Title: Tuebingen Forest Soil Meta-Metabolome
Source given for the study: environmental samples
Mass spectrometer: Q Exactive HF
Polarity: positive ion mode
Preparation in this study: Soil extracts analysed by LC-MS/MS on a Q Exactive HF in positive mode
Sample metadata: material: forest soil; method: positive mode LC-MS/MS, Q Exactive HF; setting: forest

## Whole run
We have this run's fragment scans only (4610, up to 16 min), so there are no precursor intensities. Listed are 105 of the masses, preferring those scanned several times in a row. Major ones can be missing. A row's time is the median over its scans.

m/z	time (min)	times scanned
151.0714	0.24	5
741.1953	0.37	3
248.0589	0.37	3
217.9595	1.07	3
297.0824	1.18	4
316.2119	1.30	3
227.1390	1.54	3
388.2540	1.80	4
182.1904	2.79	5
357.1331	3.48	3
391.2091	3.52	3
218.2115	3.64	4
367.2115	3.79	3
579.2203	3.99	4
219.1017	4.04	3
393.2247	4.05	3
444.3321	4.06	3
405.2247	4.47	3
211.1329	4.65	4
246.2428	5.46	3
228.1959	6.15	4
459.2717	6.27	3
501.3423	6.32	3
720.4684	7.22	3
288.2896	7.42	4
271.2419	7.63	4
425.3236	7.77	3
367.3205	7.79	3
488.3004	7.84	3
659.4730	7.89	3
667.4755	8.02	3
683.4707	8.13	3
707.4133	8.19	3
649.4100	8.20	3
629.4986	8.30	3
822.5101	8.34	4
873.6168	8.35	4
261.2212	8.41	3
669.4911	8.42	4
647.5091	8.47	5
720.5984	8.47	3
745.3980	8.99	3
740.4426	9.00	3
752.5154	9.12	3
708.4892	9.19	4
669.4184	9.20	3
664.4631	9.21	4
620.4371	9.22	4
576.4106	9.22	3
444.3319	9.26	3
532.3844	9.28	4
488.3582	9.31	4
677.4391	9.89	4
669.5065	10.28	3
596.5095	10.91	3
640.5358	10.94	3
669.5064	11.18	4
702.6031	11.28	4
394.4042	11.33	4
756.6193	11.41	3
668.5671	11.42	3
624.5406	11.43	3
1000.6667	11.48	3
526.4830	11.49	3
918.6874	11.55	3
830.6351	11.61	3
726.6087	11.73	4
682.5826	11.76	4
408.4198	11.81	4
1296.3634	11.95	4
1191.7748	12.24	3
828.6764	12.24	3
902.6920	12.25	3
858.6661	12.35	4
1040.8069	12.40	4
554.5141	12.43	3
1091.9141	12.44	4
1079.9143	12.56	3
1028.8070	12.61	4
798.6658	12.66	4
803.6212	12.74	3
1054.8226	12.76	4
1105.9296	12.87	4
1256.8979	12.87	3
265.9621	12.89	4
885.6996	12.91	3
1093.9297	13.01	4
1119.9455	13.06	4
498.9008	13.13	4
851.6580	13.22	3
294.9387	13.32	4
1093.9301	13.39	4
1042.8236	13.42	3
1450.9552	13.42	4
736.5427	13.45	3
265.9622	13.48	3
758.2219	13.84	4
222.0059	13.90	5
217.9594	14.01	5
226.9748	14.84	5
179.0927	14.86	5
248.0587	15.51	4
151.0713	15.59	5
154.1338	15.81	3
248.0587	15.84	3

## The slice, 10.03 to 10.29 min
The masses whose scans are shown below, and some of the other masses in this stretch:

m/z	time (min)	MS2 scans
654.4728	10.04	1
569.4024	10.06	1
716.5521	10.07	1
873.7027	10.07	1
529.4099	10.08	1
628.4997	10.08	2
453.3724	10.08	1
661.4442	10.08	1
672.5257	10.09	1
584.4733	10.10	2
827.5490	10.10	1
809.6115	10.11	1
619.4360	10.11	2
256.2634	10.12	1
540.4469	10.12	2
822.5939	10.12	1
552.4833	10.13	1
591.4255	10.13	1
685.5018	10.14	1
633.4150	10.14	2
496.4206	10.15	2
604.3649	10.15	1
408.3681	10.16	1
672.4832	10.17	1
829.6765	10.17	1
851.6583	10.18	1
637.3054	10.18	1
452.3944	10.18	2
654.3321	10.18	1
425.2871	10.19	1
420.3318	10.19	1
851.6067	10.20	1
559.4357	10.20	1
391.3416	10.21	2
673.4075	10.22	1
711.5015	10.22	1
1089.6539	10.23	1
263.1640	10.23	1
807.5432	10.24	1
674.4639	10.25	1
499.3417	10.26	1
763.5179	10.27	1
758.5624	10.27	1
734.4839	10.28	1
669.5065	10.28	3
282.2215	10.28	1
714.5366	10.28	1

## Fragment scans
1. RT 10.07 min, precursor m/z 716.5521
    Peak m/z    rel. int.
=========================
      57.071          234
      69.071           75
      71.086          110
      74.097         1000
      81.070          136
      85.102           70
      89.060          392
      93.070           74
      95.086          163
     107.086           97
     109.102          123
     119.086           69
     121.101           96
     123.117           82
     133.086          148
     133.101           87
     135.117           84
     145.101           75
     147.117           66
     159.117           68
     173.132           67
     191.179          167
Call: Tentative composition C36H78NO12+. (p = 0.58).
Peaks:
- 191.179 C14H23+
- 173.132 C13H17+
- 119.086 C9H11+
- 109.102 C8H13+
- 107.086 C8H11+
- 95.086 C7H11+
- 93.070 C7H9+
- 89.060 C4H9O2+
- 85.102 C6H13+
- 81.070 C6H9+
- 71.086 C5H11+
- 69.071 C5H9+
- 57.071 C4H9+

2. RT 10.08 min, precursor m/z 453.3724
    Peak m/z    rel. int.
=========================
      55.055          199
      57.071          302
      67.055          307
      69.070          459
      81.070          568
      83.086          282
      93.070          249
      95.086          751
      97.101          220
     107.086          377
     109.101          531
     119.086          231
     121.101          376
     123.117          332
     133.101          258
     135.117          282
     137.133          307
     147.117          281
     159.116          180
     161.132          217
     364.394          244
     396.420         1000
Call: Tentative composition C31H49O2+. Another ion of the same compound would help confirm this. (p = 0.80).
Peaks:
- 161.132 C12H17+
- 137.133 C10H17+
- 119.086 C9H11+
- 109.101 C8H13+
- 107.086 C8H11+
- 97.101 C7H13+
- 95.086 C7H11+
- 93.070 C7H9+
- 83.086 C6H11+
- 81.070 C6H9+
- 69.070 C5H9+
- 67.055 C5H7+
- 57.071 C4H9+
- 55.055 C4H7+

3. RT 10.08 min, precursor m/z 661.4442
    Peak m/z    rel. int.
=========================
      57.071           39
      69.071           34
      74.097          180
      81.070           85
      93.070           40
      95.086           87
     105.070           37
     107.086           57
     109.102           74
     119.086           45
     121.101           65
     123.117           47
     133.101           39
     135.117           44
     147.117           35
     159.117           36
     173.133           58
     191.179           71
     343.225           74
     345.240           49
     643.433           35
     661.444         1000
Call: Tentative composition C42H61O6+. Another ion of the same compound would help confirm this. (p = 0.64).
Peaks:
- 661.444 C42H61O6+ precursor
- 191.179 C14H23+
- 173.133 C13H17+
- 119.086 C9H11+
- 109.102 C8H13+
- 107.086 C8H11+
- 105.070 C8H9+
- 95.086 C7H11+
- 93.070 C7H9+
- 81.070 C6H9+
- 69.071 C5H9+
- 57.071 C4H9+

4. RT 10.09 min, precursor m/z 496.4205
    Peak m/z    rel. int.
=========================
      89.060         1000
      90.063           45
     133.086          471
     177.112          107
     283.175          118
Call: C26H58NO7+; most likely C26H54O7 as [M+NH4]+. No structure assigned. (p = 0.90).
Peaks:
- 283.175 C12H27O7+

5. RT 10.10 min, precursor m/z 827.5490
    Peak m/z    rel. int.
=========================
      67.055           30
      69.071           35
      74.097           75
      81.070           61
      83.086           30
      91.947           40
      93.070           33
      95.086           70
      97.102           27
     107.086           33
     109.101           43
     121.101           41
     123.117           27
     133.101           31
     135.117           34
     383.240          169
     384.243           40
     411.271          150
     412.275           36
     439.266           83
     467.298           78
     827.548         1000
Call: By mass alone: 109.101 C8H13+, 107.086 C8H11+, 97.102 C7H13+, 95.086 C7H11+, 93.070 C7H9+, 83.086 C6H11+, 81.070 C6H9+. No formula scored well. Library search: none.

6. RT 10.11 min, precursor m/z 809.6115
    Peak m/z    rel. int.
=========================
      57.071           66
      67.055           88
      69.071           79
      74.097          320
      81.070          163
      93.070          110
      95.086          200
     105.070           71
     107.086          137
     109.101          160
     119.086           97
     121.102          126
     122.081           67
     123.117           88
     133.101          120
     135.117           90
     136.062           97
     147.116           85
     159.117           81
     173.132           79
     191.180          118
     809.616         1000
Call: By mass alone: 173.132 C13H17+, 136.062 C5H6N5+, 122.081 C4H12NO3+, 119.086 C9H11+, 109.101 C8H13+, 107.086 C8H11+, 105.070 C8H9+, 95.086 C7H11+, 93.070 C7H9+, 81.070 C6H9+. No formula scored well. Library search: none.

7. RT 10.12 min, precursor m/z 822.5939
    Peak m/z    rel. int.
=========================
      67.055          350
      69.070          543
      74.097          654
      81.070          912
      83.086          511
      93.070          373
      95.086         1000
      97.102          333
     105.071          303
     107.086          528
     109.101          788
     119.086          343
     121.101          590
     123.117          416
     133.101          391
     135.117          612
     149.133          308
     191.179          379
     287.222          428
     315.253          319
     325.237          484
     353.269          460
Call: By mass alone: 149.133 C11H17+, 119.086 C9H11+, 109.101 C8H13+, 107.086 C8H11+, 97.102 C7H13+, 95.086 C7H11+, 93.070 C7H9+, 83.086 C6H11+, 81.070 C6H9+, 67.055 C5H7+. No formula scored well. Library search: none.

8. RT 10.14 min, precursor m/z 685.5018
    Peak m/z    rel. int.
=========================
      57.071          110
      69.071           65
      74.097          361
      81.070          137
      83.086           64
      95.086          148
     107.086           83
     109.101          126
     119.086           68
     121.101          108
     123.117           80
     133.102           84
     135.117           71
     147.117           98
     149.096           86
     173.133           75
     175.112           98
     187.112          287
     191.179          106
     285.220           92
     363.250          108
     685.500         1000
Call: By mass alone: 173.133 C13H17+, 149.096 C10H13O+, 119.086 C9H11+, 109.101 C8H13+, 107.086 C8H11+, 95.086 C7H11+. No formula scored well. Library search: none.

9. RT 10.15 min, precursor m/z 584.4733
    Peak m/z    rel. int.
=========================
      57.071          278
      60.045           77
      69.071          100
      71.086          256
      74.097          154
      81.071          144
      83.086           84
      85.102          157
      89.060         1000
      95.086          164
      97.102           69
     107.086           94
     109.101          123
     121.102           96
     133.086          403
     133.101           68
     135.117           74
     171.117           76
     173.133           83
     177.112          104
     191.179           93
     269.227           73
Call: [M+NH4]+ of C30H62O9; a weak lead is CCCCCCCCCCCCCCOCCOCCOCCOCCOCCOCCOCCOCCO or something close to it. (p = 0.51). Class: Organooxygen compounds.
Possible structures for C30H62O9 [M+NH4]+ (probability):
- CCCCCCCCCCCCCCOCCOCCOCCOCCOCCOCCOCCOCCO 38%
- none of these 62%
Peaks:
- 269.227 C20H29+
- 191.179 C14H23+
- 177.112 C8H17O4+
- 173.133 C13H17+
- 171.117 C13H15+
- 109.101 C8H13+
- 107.086 C8H11+
- 97.102 C7H13+
- 95.086 C7H11+
- 89.060 C4H9O2+
- 85.102 C6H13+
- 83.086 C6H11+
- 81.071 C6H9+
- 71.086 C5H11+
- 69.071 C5H9+
- 57.071 C4H9+

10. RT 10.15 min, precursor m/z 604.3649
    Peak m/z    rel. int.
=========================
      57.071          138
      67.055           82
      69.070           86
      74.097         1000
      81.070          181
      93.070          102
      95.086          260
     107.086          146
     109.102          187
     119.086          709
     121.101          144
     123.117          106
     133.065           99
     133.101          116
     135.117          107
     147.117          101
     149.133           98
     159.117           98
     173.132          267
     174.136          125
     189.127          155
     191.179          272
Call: By mass alone: 173.132 C13H17+, 149.133 C11H17+, 119.086 C9H11+, 109.102 C8H13+, 107.086 C8H11+, 95.086 C7H11+, 93.070 C7H9+, 81.070 C6H9+, 69.070 C5H9+. No formula scored well. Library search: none.

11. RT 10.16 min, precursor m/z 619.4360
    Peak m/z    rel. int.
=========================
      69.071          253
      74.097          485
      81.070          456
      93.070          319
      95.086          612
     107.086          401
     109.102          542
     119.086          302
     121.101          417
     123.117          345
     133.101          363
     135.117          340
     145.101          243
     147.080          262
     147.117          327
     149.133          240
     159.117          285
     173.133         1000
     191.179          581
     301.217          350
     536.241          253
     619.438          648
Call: The ion is C40H59O5+. (p = 0.94).
Peaks:
- 619.438 C40H59O5+ precursor
- 301.217 C20H29O2+
- 191.179 C14H23+
- 173.133 C13H17+
- 149.133 C11H17+
- 147.080 C10H11O+
- 119.086 C9H11+
- 109.102 C8H13+
- 107.086 C8H11+
- 95.086 C7H11+
- 93.070 C7H9+
- 81.070 C6H9+
- 69.071 C5H9+

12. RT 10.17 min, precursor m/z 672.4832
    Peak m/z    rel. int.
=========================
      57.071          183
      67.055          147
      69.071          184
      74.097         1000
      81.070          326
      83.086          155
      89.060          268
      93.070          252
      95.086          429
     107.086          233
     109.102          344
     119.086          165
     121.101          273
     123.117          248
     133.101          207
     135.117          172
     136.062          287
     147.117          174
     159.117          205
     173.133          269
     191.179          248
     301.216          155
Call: Tentative composition C40H66NO7+. (p = 0.58).
Possible structures for C40H62O7 [M+NH4]+ (probability):
- CC=C(C)C(=O)OC1C(OC(=O)C(C)CC)C2(C=O)C(O)CC3(C)C(=CCC4C5(C)CCC(O)C(C)(C)C5CCC43C)C2CC1(C)C 7%
- CC=C(C)C(=O)OC1C(OC(=O)C(C)=CC)C2(CO)C(O)CC3(C)C(=CCC4C5(C)CCC(O)C(C)(C)C5CCC43C)C2CC1(C)C 4%
- CC=CC(=O)OC1C(OC(=O)C(C)=CC)C2(CO)C(O)CC3(C)C(=CCC4C5(C)CCC(C)C(C)(CO)C5CCC43C)C2CC1(C)C 3%
- none of these 86%
Peaks:
- 301.216 C20H29O2+
- 191.179 C14H23+
- 173.133 C13H17+
- 119.086 C9H11+
- 109.102 C8H13+
- 107.086 C8H11+
- 95.086 C7H11+
- 93.070 C7H9+
- 83.086 C6H11+
- 81.070 C6H9+
- 74.097 C4H12N+
- 69.071 C5H9+
- 67.055 C5H7+
- 57.071 C4H9+

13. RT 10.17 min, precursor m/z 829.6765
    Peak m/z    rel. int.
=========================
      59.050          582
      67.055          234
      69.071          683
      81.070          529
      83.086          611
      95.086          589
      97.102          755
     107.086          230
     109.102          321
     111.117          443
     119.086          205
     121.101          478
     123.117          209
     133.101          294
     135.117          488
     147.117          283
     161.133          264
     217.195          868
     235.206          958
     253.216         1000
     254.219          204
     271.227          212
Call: By mass alone: 161.133 C12H17+, 119.086 C9H11+, 111.117 C8H15+, 109.102 C8H13+, 107.086 C8H11+, 97.102 C7H13+, 95.086 C7H11+, 83.086 C6H11+, 81.070 C6H9+. No formula scored well. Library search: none.

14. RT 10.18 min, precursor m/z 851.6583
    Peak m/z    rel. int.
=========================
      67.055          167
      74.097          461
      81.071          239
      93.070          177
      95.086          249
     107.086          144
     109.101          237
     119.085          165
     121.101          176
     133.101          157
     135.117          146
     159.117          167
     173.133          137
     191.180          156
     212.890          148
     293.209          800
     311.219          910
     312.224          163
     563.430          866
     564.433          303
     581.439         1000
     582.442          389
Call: By mass alone: 173.133 C13H17+, 119.085 C9H11+, 109.101 C8H13+, 107.086 C8H11+, 95.086 C7H11+, 93.070 C7H9+, 67.055 C5H7+. No formula scored well. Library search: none.

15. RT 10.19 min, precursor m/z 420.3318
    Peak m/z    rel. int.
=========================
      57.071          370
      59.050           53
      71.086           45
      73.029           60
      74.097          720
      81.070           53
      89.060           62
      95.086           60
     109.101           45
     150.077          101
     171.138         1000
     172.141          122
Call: The ion is C22H46NO6+. (p = 0.99).
Peaks:
- 171.138 C10H19O2+
- 109.101 C8H13+
- 95.086 C7H11+
- 81.070 C6H9+
- 73.029 C3H5O2+
- 71.086 C5H11+
- 59.050 C3H7O+
- 57.071 C4H9+

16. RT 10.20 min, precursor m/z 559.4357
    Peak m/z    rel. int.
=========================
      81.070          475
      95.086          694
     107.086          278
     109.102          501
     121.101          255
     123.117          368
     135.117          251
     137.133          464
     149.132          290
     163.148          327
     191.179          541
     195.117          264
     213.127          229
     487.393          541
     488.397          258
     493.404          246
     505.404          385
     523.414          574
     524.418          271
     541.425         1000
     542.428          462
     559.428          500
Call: The ion is C35H59O5+. (p = 1.00).
Peaks:
- 541.425 C35H57O4+ (loss of H2O)
- 523.414 C35H55O3+ (loss of 2 H2O)
- 505.404 C35H53O2+ (loss of 3 H2O)
- 493.404 C34H53O2+
- 487.393 C35H51O+
- 213.127 C15H17O+
- 195.117 C15H15+
- 191.179 C14H23+
- 163.148 C12H19+
- 149.132 C11H17+
- 137.133 C10H17+
- 109.102 C8H13+
- 107.086 C8H11+
- 95.086 C7H11+
- 81.070 C6H9+

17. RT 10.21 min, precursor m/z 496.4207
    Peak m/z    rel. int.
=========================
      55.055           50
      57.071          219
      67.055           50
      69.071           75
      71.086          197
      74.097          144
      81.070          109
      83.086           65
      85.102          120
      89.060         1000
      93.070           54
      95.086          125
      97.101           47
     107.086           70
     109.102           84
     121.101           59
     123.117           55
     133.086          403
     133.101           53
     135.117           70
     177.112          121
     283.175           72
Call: [M+NH4]+ of C26H54O7; a weak lead is 3,6,9,12,15,18-Hexaoxadotriacontan-1-ol, CCCCCCCCCCCCCCOCCOCCOCCOCCOCCOCCO or something close to it. (p = 0.63).
Peaks:
- 283.175 C12H27O7+
- 109.102 C8H13+
- 107.086 C8H11+
- 97.101 C7H13+
- 95.086 C7H11+
- 93.070 C7H9+
- 85.102 C6H13+
- 83.086 C6H11+
- 81.070 C6H9+
- 71.086 C5H11+
- 69.071 C5H9+
- 67.055 C5H7+
- 57.071 C4H9+
- 55.055 C4H7+

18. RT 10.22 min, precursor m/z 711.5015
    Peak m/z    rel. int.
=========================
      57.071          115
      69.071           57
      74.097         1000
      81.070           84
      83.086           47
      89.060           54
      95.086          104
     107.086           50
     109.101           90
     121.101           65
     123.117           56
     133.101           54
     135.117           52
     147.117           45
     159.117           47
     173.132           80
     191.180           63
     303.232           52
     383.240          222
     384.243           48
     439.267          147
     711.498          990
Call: By mass alone: 173.132 C13H17+, 109.101 C8H13+, 107.086 C8H11+, 95.086 C7H11+, 89.060 C4H9O2+. No formula scored well. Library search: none.

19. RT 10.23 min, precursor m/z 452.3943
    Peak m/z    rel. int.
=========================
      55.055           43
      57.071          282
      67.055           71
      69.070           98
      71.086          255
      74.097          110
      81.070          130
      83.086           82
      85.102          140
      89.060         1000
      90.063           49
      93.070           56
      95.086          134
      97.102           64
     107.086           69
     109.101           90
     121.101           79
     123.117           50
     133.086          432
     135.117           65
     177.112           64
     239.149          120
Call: [M+NH4]+ of C24H50O6; a weak lead is CCCCCCCCCCCCCCOCCOCCOCCOCCOCCO or something close to it. (p = 0.51).
Peaks:
- 239.149 C10H23O6+
- 109.101 C8H13+
- 107.086 C8H11+
- 97.102 C7H13+
- 95.086 C7H11+
- 93.070 C7H9+
- 85.102 C6H13+
- 83.086 C6H11+
- 81.070 C6H9+
- 71.086 C5H11+
- 69.070 C5H9+
- 67.055 C5H7+
- 57.071 C4H9+
- 55.055 C4H7+

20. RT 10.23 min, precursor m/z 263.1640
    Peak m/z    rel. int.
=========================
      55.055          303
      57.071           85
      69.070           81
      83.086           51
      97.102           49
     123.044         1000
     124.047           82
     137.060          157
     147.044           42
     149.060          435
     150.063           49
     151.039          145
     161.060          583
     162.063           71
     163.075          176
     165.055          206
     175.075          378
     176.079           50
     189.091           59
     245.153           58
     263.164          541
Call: The ion is C16H23O3+. (p = 1.00).
Peaks:
- 263.164 C16H23O3+ precursor
- 245.153 C16H21O2+ (loss of H2O)
- 189.091 C12H13O2+ (loss of C4H10O)
- 175.075 C11H11O2+ (loss of C5H12O)
- 165.055 C9H9O3+ (loss of C7H14)
- 163.075 C10H11O2+
- 161.060 C10H9O2+
- 151.039 C8H7O3+
- 149.060 C9H9O2+
- 147.044 C9H7O2+
- 137.060 C8H9O2+
- 123.044 C7H7O2+
- 97.102 C7H13+
- 83.086 C6H11+
- 69.070 C5H9+
- 57.071 C4H9+
- 55.055 C4H7+

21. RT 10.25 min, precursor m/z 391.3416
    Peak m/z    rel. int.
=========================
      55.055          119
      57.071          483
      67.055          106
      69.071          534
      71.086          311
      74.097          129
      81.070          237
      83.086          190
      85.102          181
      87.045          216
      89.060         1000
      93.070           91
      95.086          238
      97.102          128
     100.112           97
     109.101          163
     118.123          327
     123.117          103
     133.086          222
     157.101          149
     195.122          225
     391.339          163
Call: Tentative composition C22H47O5+. (p = 0.60).
Possible structures for C22H46O5 [M+H]+ (probability):
- 1-[2-[2-(2-hydroxyethoxy)ethoxy]ethoxy]hexadecan-2-ol, CCCCCCCCCCCCCCC(O)COCCOCCOCCO 13%
- CCCCCCCC(O)(CCCCCCC)COCCOCCOCCO 7%
- 2-[2-[2-(2-tetradecan-6-yloxyethoxy)ethoxy]ethoxy]ethanol, CCCCCCCCC(CCCCC)OCCOCCOCCOCCO 5%
- 2-[2-[2-(2-tetradecoxyethoxy)ethoxy]ethoxy]ethanol, CCCCCCCCCCCCCCOCCOCCOCCOCCO 5%
- 2-[2-[2-(2-tetradecan-4-yloxyethoxy)ethoxy]ethoxy]ethanol, CCCCCCCCCCC(CCC)OCCOCCOCCOCCO 4%
- none of these 66%
Peaks:
- 391.339 C22H47O5+ precursor
- 195.122 C8H19O5+
- 109.101 C8H13+
- 97.102 C7H13+
- 95.086 C7H11+
- 93.070 C7H9+
- 87.045 C4H7O2+
- 85.102 C6H13+
- 83.086 C6H11+
- 81.070 C6H9+
- 71.086 C5H11+
- 69.071 C5H9+
- 67.055 C5H7+
- 57.071 C4H9+
- 55.055 C4H7+

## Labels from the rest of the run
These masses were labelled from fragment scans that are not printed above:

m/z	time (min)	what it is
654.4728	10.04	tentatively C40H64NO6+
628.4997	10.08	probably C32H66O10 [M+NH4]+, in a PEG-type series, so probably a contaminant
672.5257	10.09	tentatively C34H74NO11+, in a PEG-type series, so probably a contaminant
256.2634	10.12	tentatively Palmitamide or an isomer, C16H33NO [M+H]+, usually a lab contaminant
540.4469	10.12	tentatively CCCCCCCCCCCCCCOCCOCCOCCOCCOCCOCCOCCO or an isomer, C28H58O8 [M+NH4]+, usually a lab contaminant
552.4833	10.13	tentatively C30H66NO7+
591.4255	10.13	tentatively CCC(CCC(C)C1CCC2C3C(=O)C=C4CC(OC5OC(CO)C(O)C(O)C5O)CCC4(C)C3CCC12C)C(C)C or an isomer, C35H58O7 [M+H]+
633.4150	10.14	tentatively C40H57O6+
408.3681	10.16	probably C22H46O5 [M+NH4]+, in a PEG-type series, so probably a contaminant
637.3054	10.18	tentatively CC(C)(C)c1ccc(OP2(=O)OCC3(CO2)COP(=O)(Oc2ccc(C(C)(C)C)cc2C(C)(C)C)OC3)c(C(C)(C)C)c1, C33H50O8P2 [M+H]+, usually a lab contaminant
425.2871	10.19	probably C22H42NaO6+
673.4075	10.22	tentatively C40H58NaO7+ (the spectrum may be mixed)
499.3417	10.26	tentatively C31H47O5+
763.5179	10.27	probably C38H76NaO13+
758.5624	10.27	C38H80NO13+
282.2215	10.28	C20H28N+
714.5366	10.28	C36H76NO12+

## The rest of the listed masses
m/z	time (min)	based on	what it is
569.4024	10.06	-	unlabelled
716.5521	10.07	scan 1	tentatively C36H78NO12+
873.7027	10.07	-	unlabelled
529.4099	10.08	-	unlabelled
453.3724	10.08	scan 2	tentatively C31H49O2+
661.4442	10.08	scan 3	tentatively C42H61O6+
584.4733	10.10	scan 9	tentatively CCCCCCCCCCCCCCOCCOCCOCCOCCOCCOCCOCCOCCO or an isomer, C30H62O9 [M+NH4]+, usually a lab contaminant
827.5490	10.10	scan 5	unlabelled
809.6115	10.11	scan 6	unlabelled
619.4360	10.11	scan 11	C40H59O5+
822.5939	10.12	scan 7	unlabelled
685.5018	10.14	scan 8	unlabelled
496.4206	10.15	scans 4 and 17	tentatively 3,6,9,12,15,18-Hexaoxadotriacontan-1-ol or an isomer, C26H54O7 [M+NH4]+, usually a lab contaminant
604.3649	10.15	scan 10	unlabelled
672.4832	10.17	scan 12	tentatively C40H66NO7+
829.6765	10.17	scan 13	unlabelled
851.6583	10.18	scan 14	unlabelled
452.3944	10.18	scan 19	tentatively CCCCCCCCCCCCCCOCCOCCOCCOCCOCCO or an isomer, C24H50O6 [M+NH4]+, usually a lab contaminant
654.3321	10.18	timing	probably [M+NH4]+ of the molecule that gives 637.3054 (C33H50O8P2), usually a lab contaminant
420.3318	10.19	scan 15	C22H46NO6+
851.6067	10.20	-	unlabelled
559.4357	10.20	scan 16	C35H59O5+
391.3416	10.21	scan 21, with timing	probably [M+H]+ of the molecule that gives 408.3681 (C22H46O5), in a PEG-type series, so probably a contaminant
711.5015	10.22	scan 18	unlabelled
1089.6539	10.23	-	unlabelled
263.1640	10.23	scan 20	C16H23O3+
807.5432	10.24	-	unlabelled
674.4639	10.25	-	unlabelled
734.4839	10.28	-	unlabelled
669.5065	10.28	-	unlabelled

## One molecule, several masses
- At 10.16 min, 2 masses probably come from one molecule, C22H46O5, in a PEG-type series, so probably a contaminant: 408.3681 [M+NH4]+ and 391.3416 [M+H]+.
- At 10.18 min, 2 masses probably come from one molecule, tentatively CC(C)(C)c1ccc(OP2(=O)OCC3(CO2)COP(=O)(Oc2ccc(C(C)(C)C)cc2C(C)(C)C)OC3)c(C(C)(C)C)c1 (C33H50O8P2), usually a lab contaminant: 637.3054 [M+H]+ and 654.3321 [M+NH4]+.